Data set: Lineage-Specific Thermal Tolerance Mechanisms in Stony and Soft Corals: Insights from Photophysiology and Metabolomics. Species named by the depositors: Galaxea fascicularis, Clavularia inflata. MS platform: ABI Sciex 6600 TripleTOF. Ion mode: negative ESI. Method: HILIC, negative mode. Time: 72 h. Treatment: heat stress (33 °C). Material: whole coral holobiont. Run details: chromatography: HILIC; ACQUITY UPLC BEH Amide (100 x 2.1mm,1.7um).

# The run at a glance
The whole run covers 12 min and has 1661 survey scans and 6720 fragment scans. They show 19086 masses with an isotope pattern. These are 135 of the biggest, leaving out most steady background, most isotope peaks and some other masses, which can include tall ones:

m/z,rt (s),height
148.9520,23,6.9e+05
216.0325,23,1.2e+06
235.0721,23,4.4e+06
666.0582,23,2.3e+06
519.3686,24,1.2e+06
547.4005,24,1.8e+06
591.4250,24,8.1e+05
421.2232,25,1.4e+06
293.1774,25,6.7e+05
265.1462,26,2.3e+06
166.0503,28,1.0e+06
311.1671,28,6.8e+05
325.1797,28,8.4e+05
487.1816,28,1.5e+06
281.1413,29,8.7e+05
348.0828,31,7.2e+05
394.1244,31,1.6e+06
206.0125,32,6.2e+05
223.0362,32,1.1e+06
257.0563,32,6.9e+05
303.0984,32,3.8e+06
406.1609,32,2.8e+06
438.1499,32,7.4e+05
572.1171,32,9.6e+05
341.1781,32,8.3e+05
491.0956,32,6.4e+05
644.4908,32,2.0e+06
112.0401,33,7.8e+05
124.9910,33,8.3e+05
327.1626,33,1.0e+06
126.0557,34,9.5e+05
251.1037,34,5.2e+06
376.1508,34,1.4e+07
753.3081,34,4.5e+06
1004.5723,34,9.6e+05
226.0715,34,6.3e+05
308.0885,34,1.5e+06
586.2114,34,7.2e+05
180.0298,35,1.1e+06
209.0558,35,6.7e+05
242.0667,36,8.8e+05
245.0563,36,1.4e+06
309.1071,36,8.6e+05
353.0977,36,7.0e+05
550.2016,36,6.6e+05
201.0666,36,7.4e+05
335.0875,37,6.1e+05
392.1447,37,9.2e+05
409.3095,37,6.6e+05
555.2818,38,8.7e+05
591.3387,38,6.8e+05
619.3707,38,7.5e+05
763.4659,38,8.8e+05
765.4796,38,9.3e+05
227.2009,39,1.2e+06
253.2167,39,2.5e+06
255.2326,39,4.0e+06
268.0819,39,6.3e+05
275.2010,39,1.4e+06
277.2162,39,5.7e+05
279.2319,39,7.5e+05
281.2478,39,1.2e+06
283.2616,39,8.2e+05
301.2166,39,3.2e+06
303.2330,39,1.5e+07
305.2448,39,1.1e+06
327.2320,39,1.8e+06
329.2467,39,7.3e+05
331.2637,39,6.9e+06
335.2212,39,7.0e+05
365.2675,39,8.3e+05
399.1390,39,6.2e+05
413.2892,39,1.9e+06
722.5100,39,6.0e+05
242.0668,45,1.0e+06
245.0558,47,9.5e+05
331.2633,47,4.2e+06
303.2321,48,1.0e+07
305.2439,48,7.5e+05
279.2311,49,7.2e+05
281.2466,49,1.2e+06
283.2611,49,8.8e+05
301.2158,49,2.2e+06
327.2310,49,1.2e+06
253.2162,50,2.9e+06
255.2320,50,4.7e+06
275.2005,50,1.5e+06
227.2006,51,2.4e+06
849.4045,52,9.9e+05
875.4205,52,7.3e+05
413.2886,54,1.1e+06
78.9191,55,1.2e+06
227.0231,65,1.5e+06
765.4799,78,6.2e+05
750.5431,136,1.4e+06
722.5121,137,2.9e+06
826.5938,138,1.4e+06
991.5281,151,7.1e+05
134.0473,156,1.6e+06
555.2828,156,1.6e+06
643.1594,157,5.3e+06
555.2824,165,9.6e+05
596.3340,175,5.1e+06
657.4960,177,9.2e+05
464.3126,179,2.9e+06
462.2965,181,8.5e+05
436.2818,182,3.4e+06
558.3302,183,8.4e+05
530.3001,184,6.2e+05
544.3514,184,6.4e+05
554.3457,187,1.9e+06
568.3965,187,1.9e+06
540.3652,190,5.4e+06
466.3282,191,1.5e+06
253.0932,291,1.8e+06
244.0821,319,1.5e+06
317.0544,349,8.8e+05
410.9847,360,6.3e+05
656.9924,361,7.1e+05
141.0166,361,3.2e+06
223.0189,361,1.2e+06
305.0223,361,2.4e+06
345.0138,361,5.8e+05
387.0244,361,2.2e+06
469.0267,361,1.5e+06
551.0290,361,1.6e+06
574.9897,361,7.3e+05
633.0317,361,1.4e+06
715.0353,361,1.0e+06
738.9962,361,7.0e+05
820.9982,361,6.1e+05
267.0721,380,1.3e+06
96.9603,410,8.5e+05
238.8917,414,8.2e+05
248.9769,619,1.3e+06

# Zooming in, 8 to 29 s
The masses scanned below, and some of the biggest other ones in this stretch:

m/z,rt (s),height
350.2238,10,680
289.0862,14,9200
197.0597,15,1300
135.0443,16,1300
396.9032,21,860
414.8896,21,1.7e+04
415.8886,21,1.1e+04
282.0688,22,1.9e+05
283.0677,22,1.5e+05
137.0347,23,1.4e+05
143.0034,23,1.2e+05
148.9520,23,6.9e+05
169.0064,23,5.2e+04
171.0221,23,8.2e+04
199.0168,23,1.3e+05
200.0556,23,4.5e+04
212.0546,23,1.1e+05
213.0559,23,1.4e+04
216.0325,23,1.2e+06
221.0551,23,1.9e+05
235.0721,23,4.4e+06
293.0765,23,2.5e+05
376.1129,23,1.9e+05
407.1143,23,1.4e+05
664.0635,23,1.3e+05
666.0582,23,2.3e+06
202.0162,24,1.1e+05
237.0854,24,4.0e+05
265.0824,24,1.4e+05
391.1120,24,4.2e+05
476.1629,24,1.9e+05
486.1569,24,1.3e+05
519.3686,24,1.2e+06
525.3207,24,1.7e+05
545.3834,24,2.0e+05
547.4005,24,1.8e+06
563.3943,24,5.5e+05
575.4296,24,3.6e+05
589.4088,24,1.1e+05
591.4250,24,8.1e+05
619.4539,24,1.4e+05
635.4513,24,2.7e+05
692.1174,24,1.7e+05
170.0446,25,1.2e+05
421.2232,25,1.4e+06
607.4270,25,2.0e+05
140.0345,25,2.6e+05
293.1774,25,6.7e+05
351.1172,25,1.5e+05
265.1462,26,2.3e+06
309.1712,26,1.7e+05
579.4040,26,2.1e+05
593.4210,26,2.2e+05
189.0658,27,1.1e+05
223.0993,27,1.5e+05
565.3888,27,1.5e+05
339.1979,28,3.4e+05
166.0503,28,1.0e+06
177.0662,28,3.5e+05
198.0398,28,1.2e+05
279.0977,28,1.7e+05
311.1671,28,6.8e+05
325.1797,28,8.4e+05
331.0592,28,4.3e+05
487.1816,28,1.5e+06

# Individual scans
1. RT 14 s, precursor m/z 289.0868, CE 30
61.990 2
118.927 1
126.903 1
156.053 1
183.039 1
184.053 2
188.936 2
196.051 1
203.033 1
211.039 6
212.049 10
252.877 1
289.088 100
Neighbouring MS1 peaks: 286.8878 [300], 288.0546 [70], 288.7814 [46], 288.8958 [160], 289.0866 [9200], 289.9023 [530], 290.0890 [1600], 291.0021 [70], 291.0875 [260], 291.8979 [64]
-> Ion formula C19H13O3-; adduct and structure open. Confidence 0.99. Likely class: Benzene and substituted derivatives.
Assigned peaks: m/z 211.039 C13H7O3- (C6H6 lost); m/z 289.088 precursor

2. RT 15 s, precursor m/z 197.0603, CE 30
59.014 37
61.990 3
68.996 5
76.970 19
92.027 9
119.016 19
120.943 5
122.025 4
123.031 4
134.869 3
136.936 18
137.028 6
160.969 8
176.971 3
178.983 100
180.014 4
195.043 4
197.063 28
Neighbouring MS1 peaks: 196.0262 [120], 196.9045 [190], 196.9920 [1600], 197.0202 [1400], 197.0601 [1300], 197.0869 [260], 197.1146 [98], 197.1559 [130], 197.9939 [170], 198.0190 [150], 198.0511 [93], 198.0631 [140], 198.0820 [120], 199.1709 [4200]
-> Likely formula C13H10O2 ([M-H]-, ion C13H9O2-). Some main peaks are unassigned, so the spectrum may be mixed. The spectrum may be mixed.

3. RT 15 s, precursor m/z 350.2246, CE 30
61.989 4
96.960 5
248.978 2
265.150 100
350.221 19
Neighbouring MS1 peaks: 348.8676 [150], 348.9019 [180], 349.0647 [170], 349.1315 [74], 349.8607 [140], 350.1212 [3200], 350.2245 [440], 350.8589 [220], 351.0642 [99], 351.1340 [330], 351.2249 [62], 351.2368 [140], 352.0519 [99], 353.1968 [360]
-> Tentative composition C22H28N3O-. Confidence 0.68. The spectrum may be mixed.

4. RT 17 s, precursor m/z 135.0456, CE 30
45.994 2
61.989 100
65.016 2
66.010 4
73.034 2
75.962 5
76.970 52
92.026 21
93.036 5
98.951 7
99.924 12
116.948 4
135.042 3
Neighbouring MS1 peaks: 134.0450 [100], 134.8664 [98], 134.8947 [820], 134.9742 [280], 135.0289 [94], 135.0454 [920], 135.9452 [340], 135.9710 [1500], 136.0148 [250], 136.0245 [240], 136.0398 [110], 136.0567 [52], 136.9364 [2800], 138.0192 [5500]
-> Tentative composition C8H7O2-. Some main peaks are unassigned, so the spectrum may be mixed. The spectrum may be mixed.

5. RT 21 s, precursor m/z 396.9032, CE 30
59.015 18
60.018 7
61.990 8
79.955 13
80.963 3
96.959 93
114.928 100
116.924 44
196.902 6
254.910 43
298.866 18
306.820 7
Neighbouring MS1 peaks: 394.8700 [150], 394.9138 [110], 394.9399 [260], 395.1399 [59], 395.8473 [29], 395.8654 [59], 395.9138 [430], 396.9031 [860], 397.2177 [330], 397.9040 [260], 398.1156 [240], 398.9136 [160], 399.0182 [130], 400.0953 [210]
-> Likely inorganic or metal-containing ion. Confidence 0.80.

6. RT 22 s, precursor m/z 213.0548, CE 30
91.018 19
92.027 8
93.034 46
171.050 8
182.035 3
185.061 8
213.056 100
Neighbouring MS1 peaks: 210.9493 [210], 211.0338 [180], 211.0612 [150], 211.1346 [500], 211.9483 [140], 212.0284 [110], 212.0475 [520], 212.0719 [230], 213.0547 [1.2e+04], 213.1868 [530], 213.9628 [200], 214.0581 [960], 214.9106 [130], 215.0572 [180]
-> Tentatively 4,4'-Dihydroxybenzophenone, O=C(c1ccc(O)cc1)c1ccc(O)cc1 or a related isomer (C13H10O3, [M-H]-). Confidence 0.58. Likely class: Benzene and substituted derivatives.
Structure candidates for C13H10O3 [M-H]-, most likely first: 37% 4,4'-Dihydroxybenzophenone, O=C(c1ccc(O)cc1)c1ccc(O)cc1; 25% (3-hydroxyphenyl)-(4-hydroxyphenyl)methanone, O=C(c1ccc(O)cc1)c1cccc(O)c1; 38% none of these
Assigned peaks: m/z 93.034 C6H5O-; m/z 185.061 C12H9O2- (CO lost); m/z 213.056 precursor

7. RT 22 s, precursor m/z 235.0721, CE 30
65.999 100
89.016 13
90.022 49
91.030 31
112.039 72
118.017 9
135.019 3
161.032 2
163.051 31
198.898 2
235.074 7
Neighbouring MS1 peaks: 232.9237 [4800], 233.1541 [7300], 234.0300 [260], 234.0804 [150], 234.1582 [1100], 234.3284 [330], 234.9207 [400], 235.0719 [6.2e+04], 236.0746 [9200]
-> Likely diethyl (E)-2,4-dicyanopent-2-enedioate, CCOC(=O)C(C#N)=CC(C#N)C(=O)OCC (C11H12N2O4, [M-H]-). Confidence 0.73. Likely class: Carboxylic acids and derivatives.
Structure candidates for C11H12N2O4 [M-H]-, most likely first: 73% diethyl (E)-2,4-dicyanopent-2-enedioate, CCOC(=O)C(C#N)=CC(C#N)C(=O)OCC; 27% none of these
Assigned peaks: m/z 65.999 C3NO-; m/z 91.030 C5H3N2-; m/z 112.039 C5H6NO2- (*C(C#N)C(=O)OCC); m/z 163.051 C8H7N2O2- (C3H4O2 lost); m/z 235.074 precursor

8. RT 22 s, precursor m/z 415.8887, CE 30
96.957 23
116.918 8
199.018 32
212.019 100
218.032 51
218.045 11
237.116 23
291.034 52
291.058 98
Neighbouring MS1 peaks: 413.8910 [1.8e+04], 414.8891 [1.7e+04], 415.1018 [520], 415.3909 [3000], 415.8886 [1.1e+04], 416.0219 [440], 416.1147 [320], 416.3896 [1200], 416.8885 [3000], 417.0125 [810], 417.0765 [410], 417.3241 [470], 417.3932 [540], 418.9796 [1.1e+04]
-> Likely inorganic or metal-containing ion. This scan alone may not settle the call. Confidence 0.78.

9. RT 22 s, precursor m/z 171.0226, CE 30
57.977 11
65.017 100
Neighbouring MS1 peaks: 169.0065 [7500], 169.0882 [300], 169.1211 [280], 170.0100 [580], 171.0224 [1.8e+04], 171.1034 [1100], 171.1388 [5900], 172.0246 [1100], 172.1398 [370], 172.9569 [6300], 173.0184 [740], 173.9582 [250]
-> Tentative composition C8H8ClO2-. Another ion of the same compound would help confirm this.

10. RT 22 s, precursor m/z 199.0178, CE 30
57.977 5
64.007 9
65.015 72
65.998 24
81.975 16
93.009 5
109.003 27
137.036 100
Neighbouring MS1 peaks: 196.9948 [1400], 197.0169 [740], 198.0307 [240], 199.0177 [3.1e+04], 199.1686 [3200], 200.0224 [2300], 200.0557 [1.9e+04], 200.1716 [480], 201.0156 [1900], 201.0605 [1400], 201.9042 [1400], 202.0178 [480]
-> Likely formula C7H8N2O3S ([M-H]-, ion C7H7N2O3S-). Confidence 0.73.
Assigned peaks: m/z 57.977 CNS-; m/z 65.015 C3HN2-; m/z 65.998 C3NO-; m/z 81.975 C3NS-; m/z 93.009 C4HN2O-; m/z 109.003 C4HN2O2- (C3H6OS lost); m/z 137.036 C6H5N2O2- (CH2OS lost)

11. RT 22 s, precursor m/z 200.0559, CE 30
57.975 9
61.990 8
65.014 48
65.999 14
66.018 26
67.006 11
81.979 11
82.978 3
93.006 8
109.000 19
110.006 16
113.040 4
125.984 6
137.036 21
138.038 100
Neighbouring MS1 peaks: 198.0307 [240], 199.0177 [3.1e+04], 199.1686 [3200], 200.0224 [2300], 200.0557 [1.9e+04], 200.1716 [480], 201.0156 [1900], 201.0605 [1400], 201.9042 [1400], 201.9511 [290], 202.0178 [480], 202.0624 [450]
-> Ion formula C8H10NO5-; adduct and structure open. Another ion of the same compound would help confirm this. Some main peaks are unassigned, so the spectrum may be mixed.

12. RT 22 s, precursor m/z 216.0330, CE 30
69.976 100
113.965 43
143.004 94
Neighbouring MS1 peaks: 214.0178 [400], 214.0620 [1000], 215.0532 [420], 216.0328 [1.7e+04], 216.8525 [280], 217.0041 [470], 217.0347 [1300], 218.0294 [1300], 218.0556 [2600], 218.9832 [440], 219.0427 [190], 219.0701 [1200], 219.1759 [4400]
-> Tentative composition C8H10NO4S-. Confidence 0.68.
Assigned peaks: m/z 69.976 C2NS-; m/z 113.965 C3NO2S-

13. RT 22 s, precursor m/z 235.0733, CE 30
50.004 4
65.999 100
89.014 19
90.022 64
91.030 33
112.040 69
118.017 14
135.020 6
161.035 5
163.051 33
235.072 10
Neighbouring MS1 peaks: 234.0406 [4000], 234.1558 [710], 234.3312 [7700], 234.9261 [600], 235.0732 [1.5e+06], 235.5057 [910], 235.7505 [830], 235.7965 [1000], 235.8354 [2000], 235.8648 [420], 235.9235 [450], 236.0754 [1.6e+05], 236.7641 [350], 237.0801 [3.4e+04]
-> Likely diethyl (E)-2,4-dicyanopent-2-enedioate, CCOC(=O)C(C#N)=CC(C#N)C(=O)OCC (C11H12N2O4, [M-H]-). Confidence 0.73. Likely class: Carboxylic acids and derivatives.
Structure candidates for C11H12N2O4 [M-H]-, most likely first: 73% diethyl (E)-2,4-dicyanopent-2-enedioate, CCOC(=O)C(C#N)=CC(C#N)C(=O)OCC; 27% none of these
Assigned peaks: m/z 50.004 C3N-; m/z 65.999 C3NO-; m/z 91.030 C5H3N2-; m/z 112.040 C5H6NO2- (*C(C#N)C(=O)OCC); m/z 161.035 C8H5N2O2- (C3H6O2 lost); m/z 163.051 C8H7N2O2- (C3H4O2 lost); m/z 235.072 precursor

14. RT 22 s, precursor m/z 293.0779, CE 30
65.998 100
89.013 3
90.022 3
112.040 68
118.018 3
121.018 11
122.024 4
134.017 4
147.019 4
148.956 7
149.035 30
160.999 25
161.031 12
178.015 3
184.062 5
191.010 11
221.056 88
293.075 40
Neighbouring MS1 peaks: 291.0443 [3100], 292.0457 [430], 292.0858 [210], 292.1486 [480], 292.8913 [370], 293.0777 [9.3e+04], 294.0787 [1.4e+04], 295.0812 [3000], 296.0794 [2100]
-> Likely formula C13H14N2O6 ([M-H]-, ion C13H13N2O6-). Confidence 0.97.
Structure candidates for C13H14N2O6 [M-H]-, most likely first: 15% CCOC(=O)C(C#N)(C=C(C#N)C(=O)OC)C(=O)OCC (in silico); 85% none of these
Assigned peaks: m/z 65.998 C3NO-; m/z 112.040 C5H6NO2-; m/z 122.024 C6H4NO2-; m/z 149.035 C7H5N2O2-; m/z 184.062 C8H10NO4-; m/z 221.056 C10H9N2O4- (C3H4O2 lost); m/z 293.075 precursor

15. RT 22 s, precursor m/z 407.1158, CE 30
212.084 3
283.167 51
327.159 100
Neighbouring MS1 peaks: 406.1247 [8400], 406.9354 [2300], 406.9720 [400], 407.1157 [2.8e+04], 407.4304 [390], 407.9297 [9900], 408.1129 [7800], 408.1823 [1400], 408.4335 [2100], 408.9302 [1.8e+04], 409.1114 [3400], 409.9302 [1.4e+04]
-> Likely formula C20H24O7S ([M-H]-, ion C20H23O7S-). Confidence 0.89.
Assigned peaks: m/z 283.167 C19H23O2-; m/z 327.159 C20H23O4- (SO3 lost)

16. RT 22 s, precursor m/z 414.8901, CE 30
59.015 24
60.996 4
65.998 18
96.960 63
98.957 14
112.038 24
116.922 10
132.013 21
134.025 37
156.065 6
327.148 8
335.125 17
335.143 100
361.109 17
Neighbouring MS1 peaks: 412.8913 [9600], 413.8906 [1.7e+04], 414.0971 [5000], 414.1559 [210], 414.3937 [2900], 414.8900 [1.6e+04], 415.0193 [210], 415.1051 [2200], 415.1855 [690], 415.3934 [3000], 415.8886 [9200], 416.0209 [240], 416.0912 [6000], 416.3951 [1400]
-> Likely inorganic or metal-containing ion. This scan alone may not settle the call. Confidence 0.78.

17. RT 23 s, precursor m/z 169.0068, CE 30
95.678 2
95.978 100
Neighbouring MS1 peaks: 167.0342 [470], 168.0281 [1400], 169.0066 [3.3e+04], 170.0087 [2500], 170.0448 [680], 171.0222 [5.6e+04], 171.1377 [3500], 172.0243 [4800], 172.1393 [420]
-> Tentative composition C6H5N2O2S-. Confidence 0.83.

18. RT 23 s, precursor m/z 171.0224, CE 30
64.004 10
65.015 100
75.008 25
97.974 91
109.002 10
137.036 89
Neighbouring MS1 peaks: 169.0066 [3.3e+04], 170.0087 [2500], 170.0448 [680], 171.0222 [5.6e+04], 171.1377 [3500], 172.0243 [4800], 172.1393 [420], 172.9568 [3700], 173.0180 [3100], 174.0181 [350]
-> Tentative composition C6H7N2O2S-. Confidence 0.66.
Structure candidates for C6H8N2O2S [M-H]-, most likely first: 49% Ethyl 2-aminothiazole-4-carboxylate, CCOC(=O)c1csc(N)n1; 51% none of these
Assigned peaks: m/z 65.015 C3HN2-; m/z 137.036 C6H5N2O2- (H2S lost)

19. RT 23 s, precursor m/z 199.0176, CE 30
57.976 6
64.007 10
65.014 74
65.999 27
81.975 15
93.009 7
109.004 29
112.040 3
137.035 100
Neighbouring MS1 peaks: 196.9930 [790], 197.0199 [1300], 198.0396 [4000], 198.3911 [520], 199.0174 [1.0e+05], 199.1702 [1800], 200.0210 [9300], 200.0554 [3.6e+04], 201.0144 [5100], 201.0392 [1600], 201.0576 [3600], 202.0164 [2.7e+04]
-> Likely formula C7H8N2O3S ([M-H]-, ion C7H7N2O3S-). Confidence 0.73.
Assigned peaks: m/z 57.976 CNS-; m/z 65.014 C3HN2-; m/z 65.999 C3NO-; m/z 81.975 C3NS-; m/z 93.009 C4HN2O-; m/z 109.004 C4HN2O2- (C3H6OS lost); m/z 137.035 C6H5N2O2- (CH2OS lost)

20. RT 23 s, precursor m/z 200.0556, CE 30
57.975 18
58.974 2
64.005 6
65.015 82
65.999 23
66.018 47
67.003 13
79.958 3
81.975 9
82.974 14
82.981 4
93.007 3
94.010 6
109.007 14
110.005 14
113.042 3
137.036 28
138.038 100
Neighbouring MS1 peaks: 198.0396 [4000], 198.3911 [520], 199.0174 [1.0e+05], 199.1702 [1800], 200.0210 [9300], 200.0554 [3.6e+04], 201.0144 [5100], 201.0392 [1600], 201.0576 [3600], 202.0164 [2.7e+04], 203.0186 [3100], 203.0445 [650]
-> Ion formula C8H10NO5-; adduct and structure open. Another ion of the same compound would help confirm this. Some main peaks are unassigned, so the spectrum may be mixed.

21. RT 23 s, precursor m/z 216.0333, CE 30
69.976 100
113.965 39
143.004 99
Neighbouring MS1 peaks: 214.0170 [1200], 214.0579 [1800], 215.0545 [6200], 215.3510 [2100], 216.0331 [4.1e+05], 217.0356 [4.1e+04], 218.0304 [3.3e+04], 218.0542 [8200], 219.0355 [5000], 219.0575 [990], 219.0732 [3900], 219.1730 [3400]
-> Tentative composition C8H10NO4S-. Confidence 0.68.
Assigned peaks: m/z 69.976 C2NS-; m/z 113.965 C3NO2S-

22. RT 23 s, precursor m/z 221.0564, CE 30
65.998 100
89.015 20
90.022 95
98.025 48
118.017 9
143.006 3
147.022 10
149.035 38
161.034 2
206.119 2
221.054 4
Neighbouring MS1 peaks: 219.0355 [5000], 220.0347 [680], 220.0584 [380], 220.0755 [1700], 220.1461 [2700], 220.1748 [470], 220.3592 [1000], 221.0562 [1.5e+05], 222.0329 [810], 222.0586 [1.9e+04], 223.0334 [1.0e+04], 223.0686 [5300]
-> Comes out with scan 14, whose fragments include this mass, so it may be a piece formed before the scan. Without that clue: Ion formula C10H9N2O4-; adduct and structure open. Confidence 0.99. Likely class: Carboxylic acids and derivatives.
Assigned peaks: m/z 65.998 C3NO-; m/z 98.025 C4H4NO2-; m/z 149.035 C7H5N2O2- (C3H4O2 lost)

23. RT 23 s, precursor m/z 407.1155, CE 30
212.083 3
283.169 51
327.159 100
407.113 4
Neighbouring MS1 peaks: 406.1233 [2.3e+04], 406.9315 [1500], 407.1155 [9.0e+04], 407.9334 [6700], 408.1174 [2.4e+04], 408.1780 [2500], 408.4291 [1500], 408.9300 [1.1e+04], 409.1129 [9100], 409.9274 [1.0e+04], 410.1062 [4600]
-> Likely formula C20H24O7S ([M-H]-, ion C20H23O7S-). Confidence 0.89.
Assigned peaks: m/z 283.169 C19H23O2-; m/z 327.159 C20H23O4- (SO3 lost); m/z 407.113 precursor

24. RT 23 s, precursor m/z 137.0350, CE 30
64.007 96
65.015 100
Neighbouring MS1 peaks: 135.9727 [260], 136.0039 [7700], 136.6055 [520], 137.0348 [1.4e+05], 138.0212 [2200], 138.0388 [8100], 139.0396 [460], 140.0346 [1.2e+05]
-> Elutes with scan 10, whose fragments include this mass, so it may be a piece formed before the scan. Going by this scan only: Likely formula C6H6N2O2 ([M-H]-, ion C6H5N2O2-). Confidence 1.00.
Structure candidates for C6H6N2O2 [M-H]-, most likely first: 31% ethyl 2,2-dicyanoacetate, CCOC(=O)C(C#N)C#N; 3% 5-ethoxy-1,3-oxazole-4-carbonitrile, CCOc1ocnc1C#N; 66% none of these
Assigned peaks: m/z 65.015 C3HN2- (C3H4O2 lost)

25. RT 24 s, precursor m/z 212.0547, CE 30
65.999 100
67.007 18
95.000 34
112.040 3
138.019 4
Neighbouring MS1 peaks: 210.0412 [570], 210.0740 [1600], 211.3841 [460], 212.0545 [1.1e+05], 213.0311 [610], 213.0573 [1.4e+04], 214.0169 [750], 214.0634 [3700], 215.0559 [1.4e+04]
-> Likely formula C9H11NO5 ([M-H]-, ion C9H10NO5-). Confidence 0.99.
Structure candidates for C9H11NO5 [M-H]-, most likely first: 41% diethyl 2-cyano-3-oxobutanedioate, CCOC(=O)C(=O)C(C#N)C(=O)OCC; 6% diethyl 1,2-oxazole-4,5-dicarboxylate, CCOC(=O)c1cnoc1C(=O)OCC; 53% none of these
Assigned peaks: m/z 65.999 C3NO-; m/z 138.019 C6H4NO3- (C3H6O2 lost)

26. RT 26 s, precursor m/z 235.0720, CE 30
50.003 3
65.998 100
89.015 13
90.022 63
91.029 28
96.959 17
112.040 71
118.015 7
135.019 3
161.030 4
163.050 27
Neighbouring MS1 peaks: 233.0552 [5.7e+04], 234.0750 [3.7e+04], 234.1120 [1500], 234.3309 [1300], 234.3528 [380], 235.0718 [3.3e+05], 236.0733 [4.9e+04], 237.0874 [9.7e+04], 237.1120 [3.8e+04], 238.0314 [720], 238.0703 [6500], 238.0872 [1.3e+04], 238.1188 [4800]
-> Tentative composition C11H11N2O4-. Confidence 0.85. Likely class: Carboxylic acids and derivatives.
Assigned peaks: m/z 65.998 C3NO-; m/z 91.029 C5H3N2-; m/z 112.040 C5H6NO2-; m/z 118.015 C3H4NO4-; m/z 163.050 C8H7N2O2- (C3H4O2 lost)

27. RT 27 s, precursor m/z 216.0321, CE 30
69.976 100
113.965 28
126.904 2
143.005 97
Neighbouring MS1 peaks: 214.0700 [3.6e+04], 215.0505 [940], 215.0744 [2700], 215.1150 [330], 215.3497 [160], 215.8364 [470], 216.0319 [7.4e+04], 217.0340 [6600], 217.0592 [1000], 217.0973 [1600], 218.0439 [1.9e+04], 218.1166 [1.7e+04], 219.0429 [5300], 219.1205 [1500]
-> Tentative composition C8H10NO4S-. Confidence 0.68.
Assigned peaks: m/z 69.976 C2NS-; m/z 113.965 C3NO2S-

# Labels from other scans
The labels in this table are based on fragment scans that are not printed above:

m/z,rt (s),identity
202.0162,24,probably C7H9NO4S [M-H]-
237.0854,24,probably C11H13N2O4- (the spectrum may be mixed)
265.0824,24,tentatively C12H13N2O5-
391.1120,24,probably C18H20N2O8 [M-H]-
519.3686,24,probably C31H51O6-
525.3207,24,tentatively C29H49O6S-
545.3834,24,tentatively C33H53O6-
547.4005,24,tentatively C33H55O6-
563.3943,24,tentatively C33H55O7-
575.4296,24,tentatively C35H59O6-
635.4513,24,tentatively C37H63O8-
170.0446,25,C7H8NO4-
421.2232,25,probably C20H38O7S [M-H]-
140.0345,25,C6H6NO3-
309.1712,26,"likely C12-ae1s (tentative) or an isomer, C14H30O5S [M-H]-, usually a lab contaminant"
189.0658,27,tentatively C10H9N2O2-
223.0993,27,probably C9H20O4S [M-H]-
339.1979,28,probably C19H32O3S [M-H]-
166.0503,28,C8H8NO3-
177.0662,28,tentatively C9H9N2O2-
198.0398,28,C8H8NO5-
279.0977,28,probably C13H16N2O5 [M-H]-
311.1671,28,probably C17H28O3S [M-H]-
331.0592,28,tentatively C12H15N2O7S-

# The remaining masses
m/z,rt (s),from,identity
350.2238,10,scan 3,tentatively C22H28N3O- (the spectrum may be mixed)
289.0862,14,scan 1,C19H13O3-
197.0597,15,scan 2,probably C13H10O2 [M-H]- (the spectrum may be mixed)
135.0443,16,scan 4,tentatively C8H7O2- (the spectrum may be mixed)
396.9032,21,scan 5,probably an inorganic or metal-containing ion
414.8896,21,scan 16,probably an inorganic or metal-containing ion
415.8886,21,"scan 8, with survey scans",probably an isotope peak of 413.8906
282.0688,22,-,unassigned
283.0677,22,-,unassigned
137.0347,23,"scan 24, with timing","C6H5N2O2-, probably an in-source fragment of the molecule that gives 199.0168 (C7H8N2O3S)"
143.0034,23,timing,probably an in-source fragment of the molecule that gives 216.0325 (tentatively C8H10NO4S-)
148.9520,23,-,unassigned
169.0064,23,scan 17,tentatively C6H5N2O2S-
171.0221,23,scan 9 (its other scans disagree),tentatively C8H8ClO2-
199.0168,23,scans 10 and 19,probably C7H8N2O3S [M-H]-
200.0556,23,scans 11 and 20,probably C8H10NO5- (the spectrum may be mixed)
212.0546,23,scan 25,probably C9H11NO5 [M-H]-
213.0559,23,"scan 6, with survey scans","probably an isotope peak of 212.0546, and not the ion that its scan alone suggests"
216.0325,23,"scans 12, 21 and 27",tentatively C8H10NO4S-
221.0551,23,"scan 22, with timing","C10H9N2O4-, probably an in-source fragment of the molecule that gives 293.0765 (C13H14N2O6)"
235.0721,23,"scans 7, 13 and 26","likely diethyl (E)-2,4-dicyanopent-2-enedioate, C11H12N2O4 [M-H]-"
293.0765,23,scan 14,probably C13H14N2O6 [M-H]-
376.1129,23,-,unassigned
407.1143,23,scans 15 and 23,probably C20H24O7S [M-H]-
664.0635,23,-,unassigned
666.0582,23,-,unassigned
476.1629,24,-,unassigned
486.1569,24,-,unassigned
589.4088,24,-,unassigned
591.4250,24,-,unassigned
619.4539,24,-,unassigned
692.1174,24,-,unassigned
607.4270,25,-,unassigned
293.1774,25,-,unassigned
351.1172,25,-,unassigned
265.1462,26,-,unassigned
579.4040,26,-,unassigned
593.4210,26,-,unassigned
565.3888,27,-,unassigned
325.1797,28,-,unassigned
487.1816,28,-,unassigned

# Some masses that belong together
- At 23 s, 2 masses probably come from one molecule, C13H14N2O6: 293.0765 [M-H]- and 221.0551 fragment.
- At 23 s, 2 masses probably come from one molecule, C7H8N2O3S: 199.0168 [M-H]- and 137.0347 fragment.